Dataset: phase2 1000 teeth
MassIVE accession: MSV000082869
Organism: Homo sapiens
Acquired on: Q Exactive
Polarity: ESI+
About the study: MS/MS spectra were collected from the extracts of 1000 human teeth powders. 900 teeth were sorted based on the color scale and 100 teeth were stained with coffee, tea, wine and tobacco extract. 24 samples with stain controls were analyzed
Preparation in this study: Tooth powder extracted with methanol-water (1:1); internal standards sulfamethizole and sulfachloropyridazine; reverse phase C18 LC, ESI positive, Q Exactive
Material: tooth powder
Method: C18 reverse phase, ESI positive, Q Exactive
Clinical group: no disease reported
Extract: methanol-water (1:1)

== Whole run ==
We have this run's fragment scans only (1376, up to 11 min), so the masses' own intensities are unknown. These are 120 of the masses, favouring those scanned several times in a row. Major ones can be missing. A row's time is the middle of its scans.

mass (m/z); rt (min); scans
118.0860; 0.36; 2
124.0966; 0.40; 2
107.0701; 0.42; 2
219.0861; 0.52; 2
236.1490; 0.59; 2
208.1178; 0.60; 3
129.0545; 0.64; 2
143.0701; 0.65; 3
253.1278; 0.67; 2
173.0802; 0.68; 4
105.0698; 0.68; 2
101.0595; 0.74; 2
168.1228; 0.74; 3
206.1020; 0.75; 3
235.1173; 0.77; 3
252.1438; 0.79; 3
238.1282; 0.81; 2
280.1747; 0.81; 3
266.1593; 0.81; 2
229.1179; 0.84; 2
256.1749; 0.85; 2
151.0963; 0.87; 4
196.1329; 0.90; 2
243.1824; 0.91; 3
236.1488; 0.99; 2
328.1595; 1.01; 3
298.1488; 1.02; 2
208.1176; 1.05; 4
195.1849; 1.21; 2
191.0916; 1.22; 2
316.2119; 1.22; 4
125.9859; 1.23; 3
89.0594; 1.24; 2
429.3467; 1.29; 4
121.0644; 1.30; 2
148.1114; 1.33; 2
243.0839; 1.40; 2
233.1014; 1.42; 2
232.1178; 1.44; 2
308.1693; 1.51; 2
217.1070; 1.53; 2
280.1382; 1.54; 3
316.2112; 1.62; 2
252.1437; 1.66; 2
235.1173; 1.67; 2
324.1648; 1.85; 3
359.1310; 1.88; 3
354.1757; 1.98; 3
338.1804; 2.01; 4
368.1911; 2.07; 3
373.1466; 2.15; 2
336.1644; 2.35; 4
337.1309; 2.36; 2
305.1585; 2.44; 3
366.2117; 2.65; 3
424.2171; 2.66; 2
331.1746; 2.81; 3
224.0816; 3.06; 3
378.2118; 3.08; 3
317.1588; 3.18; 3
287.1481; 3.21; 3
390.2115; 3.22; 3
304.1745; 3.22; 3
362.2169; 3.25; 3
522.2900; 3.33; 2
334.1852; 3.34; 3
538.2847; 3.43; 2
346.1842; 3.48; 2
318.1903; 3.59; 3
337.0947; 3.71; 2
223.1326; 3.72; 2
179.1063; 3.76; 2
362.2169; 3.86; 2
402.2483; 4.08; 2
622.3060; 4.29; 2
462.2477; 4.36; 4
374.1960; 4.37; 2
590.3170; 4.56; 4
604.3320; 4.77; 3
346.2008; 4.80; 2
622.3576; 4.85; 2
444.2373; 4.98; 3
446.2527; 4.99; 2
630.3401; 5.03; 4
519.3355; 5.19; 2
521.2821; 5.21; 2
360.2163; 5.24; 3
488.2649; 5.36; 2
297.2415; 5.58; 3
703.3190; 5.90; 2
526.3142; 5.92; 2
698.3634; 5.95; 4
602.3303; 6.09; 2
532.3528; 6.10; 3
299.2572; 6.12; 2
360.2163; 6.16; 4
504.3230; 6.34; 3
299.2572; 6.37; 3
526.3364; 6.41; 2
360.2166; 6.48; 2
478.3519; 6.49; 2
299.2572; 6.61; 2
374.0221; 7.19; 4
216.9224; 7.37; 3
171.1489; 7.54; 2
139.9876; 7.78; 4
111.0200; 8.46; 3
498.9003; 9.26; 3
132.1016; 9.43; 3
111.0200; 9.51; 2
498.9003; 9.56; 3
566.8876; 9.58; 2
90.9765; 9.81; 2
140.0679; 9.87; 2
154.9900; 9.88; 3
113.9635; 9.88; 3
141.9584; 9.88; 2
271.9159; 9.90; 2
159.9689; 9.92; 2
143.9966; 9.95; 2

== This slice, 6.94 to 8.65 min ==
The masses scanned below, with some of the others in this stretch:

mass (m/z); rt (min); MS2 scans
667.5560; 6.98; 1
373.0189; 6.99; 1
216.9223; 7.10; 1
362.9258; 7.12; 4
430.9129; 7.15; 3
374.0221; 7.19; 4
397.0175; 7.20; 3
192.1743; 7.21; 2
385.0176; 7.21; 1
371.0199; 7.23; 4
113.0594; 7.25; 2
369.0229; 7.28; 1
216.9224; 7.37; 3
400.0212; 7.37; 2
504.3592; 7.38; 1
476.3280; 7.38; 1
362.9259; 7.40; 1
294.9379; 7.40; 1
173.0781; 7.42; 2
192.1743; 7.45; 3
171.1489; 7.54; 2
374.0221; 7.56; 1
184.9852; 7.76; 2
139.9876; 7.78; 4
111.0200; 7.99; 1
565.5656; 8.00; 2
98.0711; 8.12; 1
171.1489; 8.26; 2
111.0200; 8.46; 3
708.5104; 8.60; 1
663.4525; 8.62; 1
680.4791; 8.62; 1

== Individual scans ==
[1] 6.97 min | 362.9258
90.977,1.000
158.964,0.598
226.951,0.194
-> Likely salt cluster ion.

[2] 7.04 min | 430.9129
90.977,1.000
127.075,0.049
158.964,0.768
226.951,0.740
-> Likely salt cluster ion.

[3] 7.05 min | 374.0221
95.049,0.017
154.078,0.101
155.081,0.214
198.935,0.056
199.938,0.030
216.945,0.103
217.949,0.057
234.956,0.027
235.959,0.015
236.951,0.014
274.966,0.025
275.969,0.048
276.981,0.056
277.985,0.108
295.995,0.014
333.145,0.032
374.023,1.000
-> Likely inorganic or metal-containing ion.

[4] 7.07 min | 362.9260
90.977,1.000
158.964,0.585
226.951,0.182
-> Likely salt cluster ion.

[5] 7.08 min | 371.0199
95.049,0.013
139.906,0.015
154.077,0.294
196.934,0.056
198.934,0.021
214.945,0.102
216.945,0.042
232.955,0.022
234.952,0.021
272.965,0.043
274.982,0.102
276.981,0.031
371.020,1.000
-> Likely inorganic or metal-containing ion.

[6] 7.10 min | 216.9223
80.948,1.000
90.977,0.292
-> Reads as salt cluster ion (C2H2O4ClNa4+).

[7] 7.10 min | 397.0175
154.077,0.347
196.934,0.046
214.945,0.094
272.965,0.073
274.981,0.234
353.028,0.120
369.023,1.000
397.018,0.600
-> Mass differences fit CO to 369.023, CO2 to 353.028. Ranked ion formulas (unconfirmed): C19H14BrN2O3+ 0.33. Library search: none.

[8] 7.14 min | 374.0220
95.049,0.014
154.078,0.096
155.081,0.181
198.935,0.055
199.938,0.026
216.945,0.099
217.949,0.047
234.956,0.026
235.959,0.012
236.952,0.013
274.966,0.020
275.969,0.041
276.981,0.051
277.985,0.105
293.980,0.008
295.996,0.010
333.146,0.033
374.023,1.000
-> Likely inorganic or metal-containing ion.

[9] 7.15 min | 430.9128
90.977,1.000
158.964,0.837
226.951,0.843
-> Likely salt cluster ion.

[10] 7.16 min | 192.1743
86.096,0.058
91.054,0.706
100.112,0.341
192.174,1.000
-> [M]+ of C13H22N; a weak lead is Benzyl-triethylammonium, CC[N+](CC)(CC)Cc1ccccc1 or something close to it. Class: Benzene and substituted derivatives.
Peak assignments: 86.096 C5H12N+ (loss of C8H10); 91.054 C7H7+ (loss of C6H15N); 100.112 C6H14N+ (loss of C7H8); 192.174 precursor
Ranked candidates for C13H22N [M]+: Benzyl-triethylammonium, CC[N+](CC)(CC)Cc1ccccc1, p=0.37; something else, p=0.63

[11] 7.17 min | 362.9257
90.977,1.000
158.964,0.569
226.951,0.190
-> Likely salt cluster ion.

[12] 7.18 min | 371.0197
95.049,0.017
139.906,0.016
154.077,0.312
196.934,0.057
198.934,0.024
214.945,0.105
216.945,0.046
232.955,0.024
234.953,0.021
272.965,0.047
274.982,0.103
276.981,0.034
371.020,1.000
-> Likely inorganic or metal-containing ion.

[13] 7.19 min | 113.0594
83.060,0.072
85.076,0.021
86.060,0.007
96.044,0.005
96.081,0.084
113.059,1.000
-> C6H9O2+; most likely C6H8O2 as [M+H]+. No structure assigned.

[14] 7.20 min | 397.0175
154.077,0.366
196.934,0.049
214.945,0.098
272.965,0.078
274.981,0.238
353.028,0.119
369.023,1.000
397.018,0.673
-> Mass differences fit CO to 369.023, CO2 to 353.028. Ranked ion formulas (unconfirmed): C19H14BrN2O3+ 0.32. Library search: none.

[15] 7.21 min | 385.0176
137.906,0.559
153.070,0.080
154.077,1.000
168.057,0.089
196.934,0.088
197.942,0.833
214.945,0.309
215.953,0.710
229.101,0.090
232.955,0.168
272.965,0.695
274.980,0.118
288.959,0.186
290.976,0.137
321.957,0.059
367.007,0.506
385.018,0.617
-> Ion formula probably C18H14BrN2O3+.
Peak assignments: 153.070 C12H9+; 154.077 C12H10+•; 197.942 C6H3BrN2O+•; 214.945 C6H4BrN2O2+ (loss of C12H10O); 215.953 C6H5BrN2O2+•; 232.955 C6H6BrN2O3+ (loss of C12H8); 272.965 C12H6BrN2O+ (loss of C6H8O2); 274.980 C12H8BrN2O+ (loss of C6H6O2); 288.959 C12H6BrN2O2+ (loss of C6H8O); 290.976 C12H8BrN2O2+ (loss of C6H6O); 367.007 C18H12BrN2O2+ (loss of H2O); 385.018 precursor

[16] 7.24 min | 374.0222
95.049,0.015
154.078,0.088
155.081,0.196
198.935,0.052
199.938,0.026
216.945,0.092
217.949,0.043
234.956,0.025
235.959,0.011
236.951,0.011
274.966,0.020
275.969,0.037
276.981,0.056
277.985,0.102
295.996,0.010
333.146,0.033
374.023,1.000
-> Likely inorganic or metal-containing ion.

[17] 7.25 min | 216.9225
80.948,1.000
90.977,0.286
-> Reads as salt cluster ion (C2H2O4ClNa4+).

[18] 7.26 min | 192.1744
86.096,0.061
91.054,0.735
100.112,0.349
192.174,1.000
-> [M]+ of C13H22N; a weak lead is Benzyl-triethylammonium, CC[N+](CC)(CC)Cc1ccccc1 or something close to it. Class: Benzene and substituted derivatives.
Peak assignments: 86.096 C5H12N+ (loss of C8H10); 91.054 C7H7+ (loss of C6H15N); 100.112 C6H14N+ (loss of C7H8); 192.174 precursor
Ranked candidates for C13H22N [M]+: Benzyl-triethylammonium, CC[N+](CC)(CC)Cc1ccccc1, p=0.37; something else, p=0.63

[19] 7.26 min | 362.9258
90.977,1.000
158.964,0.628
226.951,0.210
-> Likely salt cluster ion.

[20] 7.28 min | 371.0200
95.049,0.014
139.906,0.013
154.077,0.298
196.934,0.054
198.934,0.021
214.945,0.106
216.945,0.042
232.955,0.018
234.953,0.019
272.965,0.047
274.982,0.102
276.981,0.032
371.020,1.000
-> Likely inorganic or metal-containing ion.

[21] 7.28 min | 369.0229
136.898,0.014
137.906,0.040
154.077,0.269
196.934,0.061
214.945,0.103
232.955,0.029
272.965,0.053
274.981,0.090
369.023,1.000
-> Likely inorganic or metal-containing ion.

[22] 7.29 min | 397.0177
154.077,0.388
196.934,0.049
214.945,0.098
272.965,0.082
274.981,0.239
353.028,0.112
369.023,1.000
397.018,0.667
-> Mass differences fit CO to 369.023, CO2 to 353.028. Ranked ion formulas (unconfirmed): C19H14BrN2O3+ 0.32. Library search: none.

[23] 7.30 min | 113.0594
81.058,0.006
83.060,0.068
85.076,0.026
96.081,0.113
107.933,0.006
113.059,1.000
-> C6H9O2+; most likely C6H8O2 as [M+H]+. No structure assigned.

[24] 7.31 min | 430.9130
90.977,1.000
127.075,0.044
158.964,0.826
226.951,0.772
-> Likely salt cluster ion.

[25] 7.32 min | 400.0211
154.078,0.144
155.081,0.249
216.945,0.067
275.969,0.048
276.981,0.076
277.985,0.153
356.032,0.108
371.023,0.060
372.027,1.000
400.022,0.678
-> Mass differences fit CO to 372.027, CO2 to 356.032. Formula: undetermined. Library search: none.

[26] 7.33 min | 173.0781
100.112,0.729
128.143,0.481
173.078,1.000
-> Formula: undetermined. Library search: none.

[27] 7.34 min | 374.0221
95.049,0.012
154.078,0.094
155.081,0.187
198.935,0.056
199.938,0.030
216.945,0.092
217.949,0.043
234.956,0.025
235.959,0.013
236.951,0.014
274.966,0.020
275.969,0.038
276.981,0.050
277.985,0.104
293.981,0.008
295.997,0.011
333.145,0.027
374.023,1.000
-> Likely inorganic or metal-containing ion.

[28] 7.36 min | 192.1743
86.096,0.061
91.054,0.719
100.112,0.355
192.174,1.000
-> [M]+ of C13H22N; a weak lead is Benzyl-triethylammonium, CC[N+](CC)(CC)Cc1ccccc1 or something close to it. Class: Benzene and substituted derivatives.
Peak assignments: 86.096 C5H12N+ (loss of C8H10); 91.054 C7H7+ (loss of C6H15N); 100.112 C6H14N+ (loss of C7H8); 192.174 precursor
Ranked candidates for C13H22N [M]+: Benzyl-triethylammonium, CC[N+](CC)(CC)Cc1ccccc1, p=0.37; something else, p=0.63

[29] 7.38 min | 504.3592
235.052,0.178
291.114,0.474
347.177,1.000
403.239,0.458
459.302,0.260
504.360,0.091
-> [M+NH4]+ of C30H47O3P; best candidate, uncertain: bis(2,4-ditert-butylphenyl) ethyl phosphite, CCOP(Oc1ccc(C(C)(C)C)cc1C(C)(C)C)Oc1ccc(C(C)(C)C)cc1C(C)(C)C.
Peak assignments: 235.052 C12H12O3P+; 291.114 C16H20O3P+; 347.177 C20H28O3P+ (loss of C10H23N); 403.239 C24H36O3P+ (loss of C6H15N); 459.302 C28H44O3P+ (loss of C2H7N); 504.360 precursor
Ranked candidates for C30H47O3P [M+NH4]+: bis(2,4-ditert-butylphenyl) ethyl phosphite, CCOP(Oc1ccc(C(C)(C)C)cc1C(C)(C)C)Oc1ccc(C(C)(C)C)cc1C(C)(C)C, p=0.63; something else, p=0.37

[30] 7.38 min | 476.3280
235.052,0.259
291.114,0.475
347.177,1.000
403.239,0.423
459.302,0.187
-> [M+NH4]+ of C28H43O3P; best candidate, uncertain: bis(2,4-ditert-butylphenyl) hydrogen phosphite, CC(C)(C)c1ccc(OP(O)Oc2ccc(C(C)(C)C)cc2C(C)(C)C)c(C(C)(C)C)c1.
Peak assignments: 235.052 C12H12O3P+; 291.114 C16H20O3P+ (loss of C12H27N); 347.177 C20H28O3P+ (loss of C8H19N); 403.239 C24H36O3P+ (loss of C4H11N); 459.302 C28H44O3P+ (loss of NH3)
Ranked candidates for C28H43O3P [M+NH4]+: bis(2,4-ditert-butylphenyl) hydrogen phosphite, CC(C)(C)c1ccc(OP(O)Oc2ccc(C(C)(C)C)cc2C(C)(C)C)c(C(C)(C)C)c1, p=0.57; something else, p=0.43

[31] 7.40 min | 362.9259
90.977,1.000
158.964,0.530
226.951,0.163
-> Likely salt cluster ion.

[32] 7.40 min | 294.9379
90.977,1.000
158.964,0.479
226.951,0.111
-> Likely salt cluster ion.

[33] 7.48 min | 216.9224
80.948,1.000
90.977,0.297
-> Reads as salt cluster ion (C2H2O4ClNa4+).

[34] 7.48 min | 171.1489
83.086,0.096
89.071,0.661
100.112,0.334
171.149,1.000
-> C9H19N2O+; most likely C9H18N2O as [M+H]+. No structure assigned.
Peak assignments: 83.086 C6H11+ (loss of C3H8N2O); 89.071 C3H9N2O+ (loss of C6H10); 100.112 C6H14N+ (loss of C3H5NO); 171.149 precursor
Ranked candidates for C9H18N2O [M+H]+: 1-Cyclohexyl-3-ethylurea, CCNC(=O)NC1CCCCC1, p=0.24; 2-amino-N-cyclohexylpropanamide, CC(N)C(=O)NC1CCCCC1, p=0.07; something else, p=0.69

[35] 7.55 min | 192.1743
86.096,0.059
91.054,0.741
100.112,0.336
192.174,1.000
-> [M]+ of C13H22N; a weak lead is Benzyl-triethylammonium, CC[N+](CC)(CC)Cc1ccccc1 or something close to it. Class: Benzene and substituted derivatives.
Peak assignments: 86.096 C5H12N+ (loss of C8H10); 91.054 C7H7+ (loss of C6H15N); 100.112 C6H14N+ (loss of C7H8); 192.174 precursor
Ranked candidates for C13H22N [M]+: Benzyl-triethylammonium, CC[N+](CC)(CC)Cc1ccccc1, p=0.37; something else, p=0.63

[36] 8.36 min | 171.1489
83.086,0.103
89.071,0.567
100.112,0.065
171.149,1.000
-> C9H19N2O+; most likely C9H18N2O as [M+H]+. No structure assigned.
Peak assignments: 83.086 C6H11+ (loss of C3H8N2O); 89.071 C3H9N2O+ (loss of C6H10); 100.112 C6H14N+ (loss of C3H5NO); 171.149 precursor
Ranked candidates for C9H18N2O [M+H]+: 2-amino-N-cyclohexylpropanamide, CC(N)C(=O)NC1CCCCC1, p=0.08; 2-(methylamino)-N-(1-methylcyclopentyl)acetamide, CNCC(=O)NC1(C)CCCC1, p=0.04; 1-Cyclohexyl-3-ethylurea, CCNC(=O)NC1CCCCC1, p=0.04; something else, p=0.84

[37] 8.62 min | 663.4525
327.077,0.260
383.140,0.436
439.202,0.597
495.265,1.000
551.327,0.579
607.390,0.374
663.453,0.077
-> [M+H]+, C42H63O4P, CC(C)(C)c1ccc(OP(=O)(Oc2ccc(C(C)(C)C)cc2C(C)(C)C)Oc2ccc(C(C)(C)C)cc2C(C)(C)C)c(C(C)(C)C)c1, Tris(2,4-di-tert-butylphenyl)phosphate [level 2].
Peak assignments: 383.140 C22H24O4P+; 439.202 C26H32O4P+; 495.265 C30H40O4P+ (loss of C12H24); 551.327 C34H48O4P+ (loss of C8H16); 607.390 C38H56O4P+ (loss of C4H8); 663.453 precursor

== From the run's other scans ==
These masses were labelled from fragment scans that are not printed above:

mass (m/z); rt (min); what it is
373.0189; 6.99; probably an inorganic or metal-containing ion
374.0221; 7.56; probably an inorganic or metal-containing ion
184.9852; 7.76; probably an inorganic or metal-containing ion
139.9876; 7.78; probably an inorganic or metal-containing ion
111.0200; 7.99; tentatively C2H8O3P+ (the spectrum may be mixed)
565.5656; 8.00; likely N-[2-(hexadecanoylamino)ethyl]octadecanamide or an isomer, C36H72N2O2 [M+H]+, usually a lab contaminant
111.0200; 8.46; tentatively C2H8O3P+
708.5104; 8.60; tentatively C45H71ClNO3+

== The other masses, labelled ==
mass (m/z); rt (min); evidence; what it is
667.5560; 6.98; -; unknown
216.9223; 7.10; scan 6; probably a salt cluster ion
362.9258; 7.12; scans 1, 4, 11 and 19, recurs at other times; probably a salt cluster ion (perhaps background, or a peak's tail)
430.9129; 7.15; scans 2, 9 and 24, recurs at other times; probably a salt cluster ion (perhaps background, or a peak's tail)
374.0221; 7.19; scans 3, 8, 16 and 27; probably an inorganic or metal-containing ion
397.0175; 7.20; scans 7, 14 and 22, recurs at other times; unknown (perhaps background, or a peak's tail)
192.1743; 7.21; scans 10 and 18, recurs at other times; tentatively Benzyl-triethylammonium or an isomer, C13H22N [M]+, usually a lab contaminant (perhaps background, or a peak's tail)
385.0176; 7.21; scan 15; tentatively C18H14BrN2O3+
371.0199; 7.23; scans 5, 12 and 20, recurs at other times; probably an inorganic or metal-containing ion (perhaps background, or a peak's tail)
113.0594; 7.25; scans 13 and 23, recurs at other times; probably C6H8O2 [M+H]+ (perhaps background, or a peak's tail)
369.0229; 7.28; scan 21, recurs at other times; probably an inorganic or metal-containing ion (perhaps background, or a peak's tail)
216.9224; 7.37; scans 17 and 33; probably a salt cluster ion
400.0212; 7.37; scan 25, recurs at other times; unknown (perhaps background, or a peak's tail)
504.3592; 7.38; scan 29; tentatively bis(2,4-ditert-butylphenyl) ethyl phosphite, C30H47O3P [M+NH4]+, usually a lab contaminant
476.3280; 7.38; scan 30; tentatively bis(2,4-ditert-butylphenyl) hydrogen phosphite, C28H43O3P [M+NH4]+, usually a lab contaminant
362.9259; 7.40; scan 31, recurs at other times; probably a salt cluster ion (perhaps background, or a peak's tail)
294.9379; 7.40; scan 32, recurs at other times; probably a salt cluster ion (perhaps background, or a peak's tail)
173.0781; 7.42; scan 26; unknown
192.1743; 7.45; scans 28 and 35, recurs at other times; tentatively Benzyl-triethylammonium or an isomer, C13H22N [M]+, usually a lab contaminant (perhaps background, or a peak's tail)
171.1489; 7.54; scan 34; probably C9H18N2O [M+H]+
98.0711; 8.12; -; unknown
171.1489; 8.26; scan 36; probably C9H18N2O [M+H]+
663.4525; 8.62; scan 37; putatively Tris(2,4-di-tert-butylphenyl)phosphate, C42H63O4P [M+H]+, usually a lab contaminant
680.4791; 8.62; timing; probably [M+NH4]+ of the molecule that gives 663.4525 (putatively Tris(2,4-di-tert-butylphenyl)phosphate), usually a lab contaminant

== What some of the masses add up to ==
- At 8.62 min, 2 masses probably come from one molecule, putatively Tris(2,4-di-tert-butylphenyl)phosphate (C42H63O4P), usually a lab contaminant: 663.4525 [M+H]+ and 680.4791 [M+NH4]+.